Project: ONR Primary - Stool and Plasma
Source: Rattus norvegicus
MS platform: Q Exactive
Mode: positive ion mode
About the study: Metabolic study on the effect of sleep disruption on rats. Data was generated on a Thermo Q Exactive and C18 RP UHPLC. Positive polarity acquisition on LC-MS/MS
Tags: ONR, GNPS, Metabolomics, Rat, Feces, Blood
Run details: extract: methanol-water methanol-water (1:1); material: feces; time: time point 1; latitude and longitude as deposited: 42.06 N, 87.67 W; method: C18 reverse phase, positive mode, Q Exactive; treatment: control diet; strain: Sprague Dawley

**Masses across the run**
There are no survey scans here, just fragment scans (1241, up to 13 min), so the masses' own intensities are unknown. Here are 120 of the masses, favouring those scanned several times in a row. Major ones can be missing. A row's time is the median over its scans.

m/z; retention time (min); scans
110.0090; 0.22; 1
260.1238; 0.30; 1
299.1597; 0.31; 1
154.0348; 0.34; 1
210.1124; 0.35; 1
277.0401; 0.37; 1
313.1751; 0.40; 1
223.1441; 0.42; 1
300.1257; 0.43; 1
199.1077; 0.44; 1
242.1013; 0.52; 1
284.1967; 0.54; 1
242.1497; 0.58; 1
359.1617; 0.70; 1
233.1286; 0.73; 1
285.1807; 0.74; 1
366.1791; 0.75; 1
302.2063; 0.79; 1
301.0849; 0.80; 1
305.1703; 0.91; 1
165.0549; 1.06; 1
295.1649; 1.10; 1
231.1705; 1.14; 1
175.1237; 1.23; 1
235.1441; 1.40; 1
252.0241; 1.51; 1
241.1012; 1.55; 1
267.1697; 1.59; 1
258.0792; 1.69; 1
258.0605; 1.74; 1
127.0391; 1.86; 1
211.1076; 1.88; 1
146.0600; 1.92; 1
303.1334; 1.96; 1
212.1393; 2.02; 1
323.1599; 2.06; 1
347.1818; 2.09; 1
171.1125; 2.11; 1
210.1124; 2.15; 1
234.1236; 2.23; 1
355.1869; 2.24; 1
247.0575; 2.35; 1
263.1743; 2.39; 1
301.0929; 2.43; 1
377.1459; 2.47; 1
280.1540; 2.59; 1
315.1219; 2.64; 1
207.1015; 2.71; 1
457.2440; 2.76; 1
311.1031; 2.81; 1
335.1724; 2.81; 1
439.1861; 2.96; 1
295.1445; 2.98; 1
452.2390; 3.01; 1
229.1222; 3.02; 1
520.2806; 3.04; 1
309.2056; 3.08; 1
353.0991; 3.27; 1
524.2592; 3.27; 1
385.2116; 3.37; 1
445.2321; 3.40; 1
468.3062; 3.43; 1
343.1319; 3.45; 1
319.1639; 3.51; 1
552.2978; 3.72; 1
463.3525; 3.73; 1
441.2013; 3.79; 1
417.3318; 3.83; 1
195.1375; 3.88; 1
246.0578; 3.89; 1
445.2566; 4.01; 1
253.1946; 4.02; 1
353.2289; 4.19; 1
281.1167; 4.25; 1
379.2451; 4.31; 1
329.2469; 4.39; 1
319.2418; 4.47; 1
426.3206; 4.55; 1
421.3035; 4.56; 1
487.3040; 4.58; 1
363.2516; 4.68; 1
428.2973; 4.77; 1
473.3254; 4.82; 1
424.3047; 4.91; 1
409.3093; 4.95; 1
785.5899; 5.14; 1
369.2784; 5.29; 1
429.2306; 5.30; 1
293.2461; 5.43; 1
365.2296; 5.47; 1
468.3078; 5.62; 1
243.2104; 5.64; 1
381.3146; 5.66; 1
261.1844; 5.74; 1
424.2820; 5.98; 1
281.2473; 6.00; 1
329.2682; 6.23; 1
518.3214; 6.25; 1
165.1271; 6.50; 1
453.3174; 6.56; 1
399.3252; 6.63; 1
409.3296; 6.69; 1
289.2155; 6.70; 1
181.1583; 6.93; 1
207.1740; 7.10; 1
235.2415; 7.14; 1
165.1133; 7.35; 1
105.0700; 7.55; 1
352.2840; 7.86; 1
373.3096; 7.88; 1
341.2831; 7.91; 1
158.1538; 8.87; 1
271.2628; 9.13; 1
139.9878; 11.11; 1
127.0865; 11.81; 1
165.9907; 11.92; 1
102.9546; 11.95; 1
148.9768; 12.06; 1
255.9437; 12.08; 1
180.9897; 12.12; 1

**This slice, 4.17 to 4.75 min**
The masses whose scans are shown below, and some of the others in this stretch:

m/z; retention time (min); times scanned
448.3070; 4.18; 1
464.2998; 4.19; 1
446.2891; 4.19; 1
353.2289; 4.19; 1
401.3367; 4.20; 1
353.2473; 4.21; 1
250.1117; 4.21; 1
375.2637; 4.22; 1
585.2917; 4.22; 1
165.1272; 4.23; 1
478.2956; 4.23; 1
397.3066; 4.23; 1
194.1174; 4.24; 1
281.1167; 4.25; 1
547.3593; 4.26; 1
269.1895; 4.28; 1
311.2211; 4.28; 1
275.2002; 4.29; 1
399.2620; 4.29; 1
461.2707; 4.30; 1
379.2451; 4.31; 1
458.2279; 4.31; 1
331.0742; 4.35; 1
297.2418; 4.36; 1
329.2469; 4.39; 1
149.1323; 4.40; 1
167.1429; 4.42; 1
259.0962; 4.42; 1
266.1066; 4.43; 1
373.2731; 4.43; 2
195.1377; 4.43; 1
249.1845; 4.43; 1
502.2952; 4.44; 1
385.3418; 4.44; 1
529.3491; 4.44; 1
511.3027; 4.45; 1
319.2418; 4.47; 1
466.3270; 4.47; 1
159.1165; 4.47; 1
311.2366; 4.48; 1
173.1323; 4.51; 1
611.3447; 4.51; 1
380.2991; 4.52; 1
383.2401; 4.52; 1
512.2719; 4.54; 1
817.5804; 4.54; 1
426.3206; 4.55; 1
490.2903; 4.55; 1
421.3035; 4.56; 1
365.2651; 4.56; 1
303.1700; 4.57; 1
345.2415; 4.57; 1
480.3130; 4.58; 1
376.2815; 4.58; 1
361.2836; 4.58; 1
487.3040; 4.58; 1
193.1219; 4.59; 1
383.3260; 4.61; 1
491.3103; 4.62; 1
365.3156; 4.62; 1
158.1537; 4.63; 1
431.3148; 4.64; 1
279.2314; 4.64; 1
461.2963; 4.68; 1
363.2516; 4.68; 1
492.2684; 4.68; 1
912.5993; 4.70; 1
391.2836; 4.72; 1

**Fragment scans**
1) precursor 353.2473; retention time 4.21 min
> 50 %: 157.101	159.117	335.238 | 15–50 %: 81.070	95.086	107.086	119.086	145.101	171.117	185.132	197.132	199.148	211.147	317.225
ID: Mass differences fit H2O to 335.238. By mass alone: 171.117 C13H15+, 159.117 C12H15+, 157.101 C12H13+, 145.101 C11H13+, 119.086 C9H11+, 107.086 C8H11+, 95.086 C7H11+, 81.070 C6H9+. Formula: undetermined. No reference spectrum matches.

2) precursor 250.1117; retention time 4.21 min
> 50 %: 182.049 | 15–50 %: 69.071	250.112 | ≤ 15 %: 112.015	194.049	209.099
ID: [M+H]+ of C11H15N5S; best candidate, uncertain: N-(3-methylbut-2-enyl)-2-methylsulfanyl-7H-purin-6-amine, CSc1nc(NCC=C(C)C)c2[nH]cnc2n1.
Peak assignments:
  250.112 C11H16N5S+ (precursor)
  194.049 C7H8N5S+ (loss of C4H8)
  182.049 C6H8N5S+ (loss of C5H8)
  69.071 C5H9+
Possible structures for C11H15N5S [M+H]+ (probability):
  N-(3-methylbut-2-enyl)-2-methylsulfanyl-7H-purin-6-amine, CSc1nc(NCC=C(C)C)c2[nH]cnc2n1 0.61
  not listed 0.39

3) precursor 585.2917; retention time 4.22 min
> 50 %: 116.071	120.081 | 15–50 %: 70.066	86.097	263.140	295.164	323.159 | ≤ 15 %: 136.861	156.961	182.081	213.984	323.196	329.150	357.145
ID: Ion C30H41N4O8+, likely [M+H]+ of C30H40N4O8; structure open. Class: Carboxylic acids and derivatives.
Peak assignments:
  357.145 C19H21N2O5+
  329.150 C18H21N2O4+
  323.196 C17H27N2O4+
  263.140 C14H19N2O3+
  182.081 C9H12NO3+
  120.081 C8H10N+
  116.071 C5H10NO2+
  86.097 C5H12N+
  70.066 C4H8N+

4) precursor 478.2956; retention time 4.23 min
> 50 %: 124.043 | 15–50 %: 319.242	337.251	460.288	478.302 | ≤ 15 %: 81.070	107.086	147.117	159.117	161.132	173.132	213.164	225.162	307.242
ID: Best ion formula, uncertain: C27H44NO4S+. A better scan would help confirm this.
Peak assignments:
  478.302 C27H44NO4S+ (precursor)
  460.288 C27H42NO3S+ (loss of H2O)
  319.242 C24H31+
  307.242 C23H31+
  213.164 C16H21+
  173.132 C13H17+
  161.132 C12H17+
  159.117 C12H15+
  147.117 C11H15+
  124.043 C3H10NO2S+
  107.086 C8H11+
  81.070 C6H9+

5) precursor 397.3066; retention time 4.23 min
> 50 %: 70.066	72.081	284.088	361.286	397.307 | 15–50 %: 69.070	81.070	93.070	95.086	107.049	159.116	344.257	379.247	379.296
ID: Best ion formula, uncertain: C22H41N2O4+. A better scan would help confirm this.
Peak assignments:
  397.307 C22H41N2O4+ (precursor)
  379.296 C22H39N2O3+ (loss of H2O)
  361.286 C22H37N2O2+ (loss of 2 H2O)
  159.116 C12H15+
  107.049 C7H7O+
  95.086 C7H11+
  93.070 C7H9+
  81.070 C6H9+
  72.081 C4H10N+
  70.066 C4H8N+
  69.070 C5H9+

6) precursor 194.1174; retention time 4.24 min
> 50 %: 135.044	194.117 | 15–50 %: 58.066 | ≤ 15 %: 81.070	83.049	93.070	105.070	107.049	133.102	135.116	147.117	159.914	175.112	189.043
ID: [M]+ of C11H16NO2; best candidate, uncertain: (4-carboxyphenyl)methyl-trimethylazanium, C[N+](C)(C)Cc1ccc(C(=O)O)cc1.
Peak assignments:
  194.117 C11H16NO2+ (precursor)
  135.044 C8H7O2+ (loss of C3H9N)
  133.102 C10H13+ (loss of CH3NO2)
  107.049 C7H7O+ (loss of C4H9NO)
  93.070 C7H9+
  58.066 C3H8N+
Possible structures for C11H16NO2 [M]+ (probability):
  (4-carboxyphenyl)methyl-trimethylazanium, C[N+](C)(C)Cc1ccc(C(=O)O)cc1 0.55
  (3-carboxyphenyl)methyl-trimethylazanium, C[N+](C)(C)Cc1cccc(C(=O)O)c1 0.06
  not listed 0.39

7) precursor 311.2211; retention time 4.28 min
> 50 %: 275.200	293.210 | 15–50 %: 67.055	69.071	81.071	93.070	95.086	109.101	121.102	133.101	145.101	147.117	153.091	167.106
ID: Ion formula C18H31O4+; adduct and structure open. Class: Fatty Acyls.
Peak assignments:
  275.200 C18H27O2+ (loss of 2 H2O)
  167.106 C10H15O2+
  153.091 C9H13O2+
  147.117 C11H15+
  145.101 C11H13+
  133.101 C10H13+
  121.102 C9H13+
  109.101 C8H13+
  95.086 C7H11+
  93.070 C7H9+
  81.071 C6H9+
  69.071 C5H9+
  67.055 C5H7+

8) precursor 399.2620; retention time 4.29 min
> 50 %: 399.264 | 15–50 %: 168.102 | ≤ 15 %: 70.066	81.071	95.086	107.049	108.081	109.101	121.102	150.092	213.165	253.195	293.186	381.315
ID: Ion C22H36N2NaO3+, likely [M+Na]+ of C22H36N2O3; structure open. This ion alone may not settle the call.
Peak assignments:
  399.264 C22H36N2NaO3+ (precursor)
  293.186 C16H25N2O3+
  253.195 C19H25+
  213.165 C16H21+
  168.102 C9H14NO2+
  150.092 C9H12NO+
  121.102 C9H13+
  109.101 C8H13+
  108.081 C7H10N+
  107.049 C7H7O+
  95.086 C7H11+
  81.071 C6H9+
  70.066 C4H8N+

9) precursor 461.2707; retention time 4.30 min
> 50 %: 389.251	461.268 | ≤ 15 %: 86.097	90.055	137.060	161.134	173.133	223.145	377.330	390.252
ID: By mass alone: 173.133 C13H17+, 90.055 C3H8NO2+, 86.097 C5H12N+. Formula: undetermined. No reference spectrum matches.

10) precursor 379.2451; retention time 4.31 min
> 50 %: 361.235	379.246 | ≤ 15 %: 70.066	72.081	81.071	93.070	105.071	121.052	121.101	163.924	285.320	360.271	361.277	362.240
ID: Mass differences fit H2O to 361.235. By mass alone: 121.101 C9H13+, 93.070 C7H9+, 81.071 C6H9+, 72.081 C4H10N+, 70.066 C4H8N+. Formula: undetermined. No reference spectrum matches.

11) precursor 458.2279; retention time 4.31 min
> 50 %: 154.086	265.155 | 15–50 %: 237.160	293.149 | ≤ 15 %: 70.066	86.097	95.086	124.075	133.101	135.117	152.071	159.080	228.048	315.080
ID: Formula candidates: C24H32N3O6+, score 0.55. Top candidate: [M+H]+ of C24H31N3O6. Under C24H32N3O6+: peaks explained: 293.149 C15H21N2O4+, 265.155 C14H21N2O3+, 237.160 C13H21N2O2+, 159.080 C11H11O+, 154.086 C8H12NO2+, 152.071 C8H10NO2+, 135.117 C10H15+, 133.101 C10H13+, 95.086 C7H11+, 86.097 C5H12N+, 70.066 C4H8N+. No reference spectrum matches.

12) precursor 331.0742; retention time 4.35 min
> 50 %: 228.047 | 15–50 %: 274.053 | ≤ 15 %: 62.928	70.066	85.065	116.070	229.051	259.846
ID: Best ion formula, uncertain: C16H15N2O4S+.
Peak assignments:
  228.047 C13H10NOS+
  85.065 C5H9O+
  70.066 C4H8N+
Possible structures for C16H14N2O4S [M+H]+ (probability):
  CC(C(=O)NCC(=O)O)c1ccc2oc(-c3cccs3)nc2c1 (in silico) 0.12
  not listed 0.88

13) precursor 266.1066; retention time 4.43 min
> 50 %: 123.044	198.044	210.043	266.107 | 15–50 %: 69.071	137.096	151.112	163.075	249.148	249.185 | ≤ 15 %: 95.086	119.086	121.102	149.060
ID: Ion C11H16N5OS+, likely [M+H]+ of C11H15N5OS; structure open. Class: Imidazopyrimidines. A better scan would help confirm this.
Peak assignments:
  266.107 C11H16N5OS+ (precursor)
  198.044 C6H8N5OS+ (loss of C5H8)
  95.086 C7H11+
  69.071 C5H9+
Possible structures for C11H15N5OS [M+H]+ (probability):
  CSc1nc(NCC=C(C)C)c2[nH]c(=O)[nH]c2n1 (in silico) 0.13
  not listed 0.87

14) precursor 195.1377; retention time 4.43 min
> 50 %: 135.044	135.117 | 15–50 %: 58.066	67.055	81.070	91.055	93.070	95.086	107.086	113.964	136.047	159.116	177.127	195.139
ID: Ion formula C12H19O2+; adduct and structure open.
Peak assignments:
  195.139 C12H19O2+ (precursor)
  177.127 C12H17O+ (loss of H2O)
  159.116 C12H15+ (loss of 2 H2O)
  135.117 C10H15+ (loss of C2H4O2)
  107.086 C8H11+ (loss of C4H8O2)
  95.086 C7H11+
  93.070 C7H9+
  91.055 C7H7+
  81.070 C6H9+
  67.055 C5H7+

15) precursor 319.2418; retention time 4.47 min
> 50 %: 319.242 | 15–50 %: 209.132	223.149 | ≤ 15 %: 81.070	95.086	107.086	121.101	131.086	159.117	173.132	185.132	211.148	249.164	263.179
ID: Mass differences fit C4H8 to 263.179. By mass alone: 159.117 C12H15+, 131.086 C10H11+, 121.101 C9H13+, 107.086 C8H11+, 95.086 C7H11+, 81.070 C6H9+. Formula: undetermined. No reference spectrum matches.

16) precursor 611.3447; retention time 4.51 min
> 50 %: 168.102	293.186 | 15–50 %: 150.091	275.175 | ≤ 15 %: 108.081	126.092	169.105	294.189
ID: Best ion formula, uncertain: C33H47N4O7+. Class: Tetrapyrroles and derivatives.
Peak assignments:
  293.186 C16H25N2O3+
  275.175 C16H23N2O2+
  168.102 C9H14NO2+
  150.091 C9H12NO+
  108.081 C7H10N+

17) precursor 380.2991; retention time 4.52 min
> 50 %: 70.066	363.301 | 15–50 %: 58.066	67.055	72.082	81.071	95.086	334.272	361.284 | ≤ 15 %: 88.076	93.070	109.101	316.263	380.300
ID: By mass alone: 109.101 C8H13+, 95.086 C7H11+, 93.070 C7H9+, 88.076 C4H10NO+, 81.071 C6H9+, 72.082 C4H10N+, 70.066 C4H8N+, 67.055 C5H7+. Possible markers: 70.066 (proline immonium). Formula: undetermined. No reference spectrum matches.

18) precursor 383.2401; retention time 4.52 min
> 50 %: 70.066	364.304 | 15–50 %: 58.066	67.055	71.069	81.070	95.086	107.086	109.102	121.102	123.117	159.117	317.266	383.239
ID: By mass alone: 159.117 C12H15+, 123.117 C9H15+, 121.102 C9H13+, 109.102 C8H13+, 107.086 C8H11+, 95.086 C7H11+, 81.070 C6H9+, 70.066 C4H8N+, 67.055 C5H7+. Possible markers: 70.066 (proline immonium). Formula: undetermined. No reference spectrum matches.

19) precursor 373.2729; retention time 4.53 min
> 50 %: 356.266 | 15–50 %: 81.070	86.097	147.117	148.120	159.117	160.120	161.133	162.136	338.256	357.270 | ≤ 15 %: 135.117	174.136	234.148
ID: By mass alone: 161.133 C12H17+, 159.117 C12H15+, 147.117 C11H15+, 135.117 C10H15+, 86.097 C5H12N+, 81.070 C6H9+. Possible markers: 86.097 (leucine or isoleucine immonium). Formula: undetermined. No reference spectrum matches.

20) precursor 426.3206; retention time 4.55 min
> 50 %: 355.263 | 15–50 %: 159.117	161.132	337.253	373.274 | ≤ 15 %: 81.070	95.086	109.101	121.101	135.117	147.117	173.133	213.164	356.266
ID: [M+NH4]+ of C24H40O5, probably Muricholic acid, CC(CCC(=O)O)C1CCC2C3C(O)C(O)C4CC(O)CCC4(C)C3CCC12C. Class: Steroids and steroid derivatives.
Peak assignments:
  373.274 C24H37O3+ (loss of 2 H2O + NH3)
  355.263 C24H35O2+
  337.253 C24H33O+
  213.164 C16H21+
  173.133 C13H17+
  161.132 C12H17+
  159.117 C12H15+
  147.117 C11H15+
  135.117 C10H15+
  121.101 C9H13+
  109.101 C8H13+
  95.086 C7H11+
  81.070 C6H9+
Possible structures for C24H40O5 [M+NH4]+ (probability):
  Muricholic acid, CC(CCC(=O)O)C1CCC2C3C(O)C(O)C4CC(O)CCC4(C)C3CCC12C 0.73
  CC(CCC(=O)O)C1CCC2C3C(O)CC4CC(O)CCC4(C)C3C(O)CC12C 0.05
  not listed 0.22

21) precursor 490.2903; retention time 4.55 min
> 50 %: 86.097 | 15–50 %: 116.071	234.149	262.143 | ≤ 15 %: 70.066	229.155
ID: Best ion formula, uncertain: C26H40N3O6+.
Peak assignments:
  262.143 C15H20NO3+
  234.149 C14H20NO2+
  229.155 C11H21N2O3+
  116.071 C5H10NO2+
  86.097 C5H12N+
  70.066 C4H8N+

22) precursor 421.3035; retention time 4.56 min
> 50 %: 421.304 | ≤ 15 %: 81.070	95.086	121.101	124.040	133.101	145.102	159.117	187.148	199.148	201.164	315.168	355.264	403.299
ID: Ion C22H42N2NaO4+, likely [M+Na]+ of C22H42N2O4; structure open. This ion alone may not settle the call.
Peak assignments:
  421.304 C22H42N2NaO4+ (precursor)
  201.164 C15H21+
  199.148 C15H19+
  187.148 C14H19+
  159.117 C12H15+
  145.102 C11H13+
  133.101 C10H13+
  124.040 C6H6NO2+
  121.101 C9H13+
  95.086 C7H11+
  81.070 C6H9+

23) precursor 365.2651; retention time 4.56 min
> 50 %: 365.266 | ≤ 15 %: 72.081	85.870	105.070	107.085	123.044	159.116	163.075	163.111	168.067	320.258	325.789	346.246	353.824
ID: By mass alone: 123.044 C7H7O2+, 107.085 C8H11+, 105.070 C8H9+, 72.081 C4H10N+. Formula: undetermined. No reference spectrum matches.

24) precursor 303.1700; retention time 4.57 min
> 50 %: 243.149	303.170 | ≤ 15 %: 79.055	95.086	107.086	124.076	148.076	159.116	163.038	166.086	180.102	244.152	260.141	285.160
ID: [M+H]+ of C17H22N2O3; a weak lead is CCC1=C(C)C(=O)NC1=Cc1[nH]c(C)c(CCC(=O)O)c1C or something close to it. Class: Tetrapyrroles and derivatives.
Peak assignments:
  303.170 C17H23N2O3+ (precursor)
  285.160 C17H21N2O2+ (loss of H2O)
  243.149 C15H19N2O+ (loss of C2H4O2)
  180.102 C10H14NO2+
  166.086 C9H12NO2+
  163.038 C9H7O3+
  159.116 C12H15+
  148.076 C9H10NO+
  124.076 C7H10NO+
  107.086 C8H11+
  95.086 C7H11+
  79.055 C6H7+
Possible structures for C17H22N2O3 [M+H]+ (probability):
  CCC1=C(C)C(=O)NC1=Cc1[nH]c(C)c(CCC(=O)O)c1C 0.29
  CCC1=C(CC)C(=Cc2[nH]cc(CCC(=O)O)c2C)NC1=O 0.05
  CCC1=C(C)C(=O)NC1=Cc1cc(C)c(CCCC(=O)O)[nH]1 0.04
  not listed 0.62

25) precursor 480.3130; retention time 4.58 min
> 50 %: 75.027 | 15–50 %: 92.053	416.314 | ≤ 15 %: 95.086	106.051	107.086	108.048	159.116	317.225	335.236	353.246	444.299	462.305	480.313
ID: [M+H]+ of C27H45NO4S; a weak lead is CSCCNC(=O)CCC(C)C1CCC2C3C(=O)CC4CC(O)CCC4(C)C3CC(O)C12C or something close to it.
Peak assignments:
  480.313 C27H46NO4S+ (precursor)
  462.305 C27H44NO3S+ (loss of H2O)
  335.236 C24H31O+
  159.116 C12H15+
  108.048 C3H10NOS+
  106.051 C3H8NO3+
  92.053 C3H10NS+
  75.027 C3H7S+
Possible structures for C27H45NO4S [M+H]+ (probability):
  CSCCNC(=O)CCC(C)C1CCC2C3C(=O)CC4CC(O)CCC4(C)C3CC(O)C12C 0.32
  not listed 0.68

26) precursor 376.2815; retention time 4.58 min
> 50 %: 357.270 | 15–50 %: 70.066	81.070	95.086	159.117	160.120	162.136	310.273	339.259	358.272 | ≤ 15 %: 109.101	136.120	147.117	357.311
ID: Best ion formula, uncertain: C23H38NO3+.

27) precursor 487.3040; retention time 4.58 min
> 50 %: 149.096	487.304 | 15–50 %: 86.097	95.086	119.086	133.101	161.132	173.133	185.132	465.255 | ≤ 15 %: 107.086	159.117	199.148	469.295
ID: Mass differences fit H2O to 469.295. By mass alone: 173.133 C13H17+, 159.117 C12H15+, 133.101 C10H13+, 119.086 C9H11+, 107.086 C8H11+, 95.086 C7H11+, 86.097 C5H12N+. Possible markers: 86.097 (leucine or isoleucine immonium). Formula: undetermined. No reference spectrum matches.

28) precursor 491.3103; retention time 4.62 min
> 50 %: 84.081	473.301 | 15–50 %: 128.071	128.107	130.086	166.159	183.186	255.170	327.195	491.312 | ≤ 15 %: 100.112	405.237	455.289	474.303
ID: Best ion formula, uncertain: C27H43N2O6+.
Peak assignments:
  491.312 C27H43N2O6+ (precursor)
  473.301 C27H41N2O5+ (loss of H2O)
  327.195 C21H27O3+
  255.170 C13H23N2O3+
  183.186 C11H23N2+
  166.159 C11H20N+
  130.086 C6H12NO2+
  128.107 C7H14NO+
  128.071 C6H10NO2+
  100.112 C6H14N+
  84.081 C5H10N+

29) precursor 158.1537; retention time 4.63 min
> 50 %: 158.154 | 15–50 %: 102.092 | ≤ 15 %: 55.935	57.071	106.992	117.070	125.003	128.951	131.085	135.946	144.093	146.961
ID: Ion C9H20NO+, likely [M+H]+ of C9H19NO; structure open. A better scan would help confirm this.
Peak assignments:
  158.154 C9H20NO+ (precursor)
  102.092 C5H12NO+ (loss of C4H8)
  57.071 C4H9+

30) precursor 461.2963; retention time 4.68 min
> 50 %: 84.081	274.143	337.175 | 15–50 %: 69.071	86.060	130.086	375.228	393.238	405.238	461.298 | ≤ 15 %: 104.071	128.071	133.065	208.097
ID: By mass alone: 130.086 C6H12NO2+, 128.071 C6H10NO2+, 104.071 C4H10NO2+, 86.060 C4H8NO+, 84.081 C5H10N+, 69.071 C5H9+. Possible markers: 84.081 (lysine or pipecolate immonium). Formula candidates: C21H41N4O7+, score 0.14. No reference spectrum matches.

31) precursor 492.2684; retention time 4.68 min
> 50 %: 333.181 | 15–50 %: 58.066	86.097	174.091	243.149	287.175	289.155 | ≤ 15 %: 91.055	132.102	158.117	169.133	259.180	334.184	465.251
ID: Best ion formula, uncertain: C25H38N3O7+.
Peak assignments:
  333.181 C18H25N2O4+
  289.155 C16H21N2O3+
  287.175 C17H23N2O2+
  259.180 C16H23N2O+
  243.149 C15H19N2O+
  174.091 C11H12NO+
  169.133 C9H17N2O+
  158.117 C8H16NO2+
  132.102 C6H14NO2+
  91.055 C7H7+
  86.097 C5H12N+
  58.066 C3H8N+

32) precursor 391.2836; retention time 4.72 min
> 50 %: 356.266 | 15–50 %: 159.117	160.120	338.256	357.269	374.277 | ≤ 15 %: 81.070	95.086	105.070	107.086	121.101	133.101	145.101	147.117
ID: Best ion formula, uncertain: C24H39O4+. Much of the strong signal is not assigned to this ion.

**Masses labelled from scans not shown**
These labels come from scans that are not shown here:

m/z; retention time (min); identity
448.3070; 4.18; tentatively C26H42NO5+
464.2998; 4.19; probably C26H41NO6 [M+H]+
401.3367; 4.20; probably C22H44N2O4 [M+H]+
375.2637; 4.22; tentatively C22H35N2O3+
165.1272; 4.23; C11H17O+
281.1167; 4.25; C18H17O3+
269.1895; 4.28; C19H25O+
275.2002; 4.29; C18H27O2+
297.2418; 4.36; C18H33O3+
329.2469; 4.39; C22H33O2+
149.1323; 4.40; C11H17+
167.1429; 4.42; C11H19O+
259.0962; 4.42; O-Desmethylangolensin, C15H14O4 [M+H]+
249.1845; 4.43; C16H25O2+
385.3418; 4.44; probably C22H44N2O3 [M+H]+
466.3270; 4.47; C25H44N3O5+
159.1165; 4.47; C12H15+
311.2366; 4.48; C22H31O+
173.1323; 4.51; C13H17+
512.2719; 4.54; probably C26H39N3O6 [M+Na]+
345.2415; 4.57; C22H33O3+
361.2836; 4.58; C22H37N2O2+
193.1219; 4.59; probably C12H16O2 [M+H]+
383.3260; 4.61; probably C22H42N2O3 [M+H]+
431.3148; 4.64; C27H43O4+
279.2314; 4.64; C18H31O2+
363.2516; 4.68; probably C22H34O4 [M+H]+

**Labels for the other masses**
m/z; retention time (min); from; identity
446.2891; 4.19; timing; probably [M+H-H2O]+ of the molecule that gives 464.2998 (C26H41NO6)
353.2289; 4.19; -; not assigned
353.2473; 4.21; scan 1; not assigned
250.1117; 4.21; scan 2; tentatively N-(3-methylbut-2-enyl)-2-methylsulfanyl-7H-purin-6-amine, C11H15N5S [M+H]+
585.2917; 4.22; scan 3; probably C30H40N4O8 [M+H]+
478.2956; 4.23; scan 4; tentatively C27H44NO4S+
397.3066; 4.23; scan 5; tentatively C22H41N2O4+
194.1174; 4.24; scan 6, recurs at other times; tentatively (4-carboxyphenyl)methyl-trimethylazanium, C11H16NO2 [M]+, usually a lab contaminant (perhaps background, or a peak's tail)
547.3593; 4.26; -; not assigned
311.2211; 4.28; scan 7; C18H31O4+
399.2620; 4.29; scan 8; probably C22H36N2O3 [M+Na]+
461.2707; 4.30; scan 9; not assigned
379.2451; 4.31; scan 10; not assigned
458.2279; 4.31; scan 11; not assigned
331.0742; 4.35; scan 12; tentatively C16H15N2O4S+
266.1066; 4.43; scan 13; probably C11H15N5OS [M+H]+
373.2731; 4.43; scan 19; not assigned
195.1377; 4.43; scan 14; C12H19O2+
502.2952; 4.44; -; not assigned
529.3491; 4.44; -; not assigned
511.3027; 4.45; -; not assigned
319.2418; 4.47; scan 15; not assigned
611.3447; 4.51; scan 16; tentatively C33H47N4O7+
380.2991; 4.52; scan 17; not assigned
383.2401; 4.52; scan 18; not assigned
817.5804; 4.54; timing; probably [2M+H]+ of the molecule that gives 426.3206 (likely Muricholic acid)
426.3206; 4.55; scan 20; likely Muricholic acid, C24H40O5 [M+NH4]+
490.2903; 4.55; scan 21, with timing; probably [M+H]+ of the molecule that gives 512.2719 (C26H39N3O6)
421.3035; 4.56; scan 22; probably C22H42N2O4 [M+Na]+
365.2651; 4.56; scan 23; not assigned
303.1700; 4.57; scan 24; tentatively CCC1=C(C)C(=O)NC1=Cc1[nH]c(C)c(CCC(=O)O)c1C or an isomer, C17H22N2O3 [M+H]+
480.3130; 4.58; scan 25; tentatively CSCCNC(=O)CCC(C)C1CCC2C3C(=O)CC4CC(O)CCC4(C)C3CC(O)C12C or an isomer, C27H45NO4S [M+H]+
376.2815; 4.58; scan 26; tentatively C23H38NO3+
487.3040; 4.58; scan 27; not assigned
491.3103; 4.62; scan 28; tentatively C27H43N2O6+
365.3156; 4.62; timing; probably [M+H-H2O]+ of the molecule that gives 383.3260 (C22H42N2O3)
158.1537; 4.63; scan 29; probably C9H19NO [M+H]+
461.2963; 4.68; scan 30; not assigned
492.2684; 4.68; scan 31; tentatively C25H38N3O7+
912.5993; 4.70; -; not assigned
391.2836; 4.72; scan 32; tentatively C24H39O4+ (the spectrum may be mixed)

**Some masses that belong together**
- At 4.19 min, 2 masses probably come from one molecule, C26H41NO6: 464.2998 [M+H]+ and 446.2891 [M+H-H2O]+.
- At 4.54 min, 2 masses probably come from one molecule, C26H39N3O6: 512.2719 [M+Na]+ and 490.2903 [M+H]+.
- At 4.55 min, 2 masses probably come from one molecule, likely Muricholic acid (C24H40O5): 426.3206 [M+NH4]+ and 817.5804 [2M+H]+.
- At 4.61 min, 2 masses probably come from one molecule, C22H42N2O3: 383.3260 [M+H]+ and 365.3156 [M+H-H2O]+.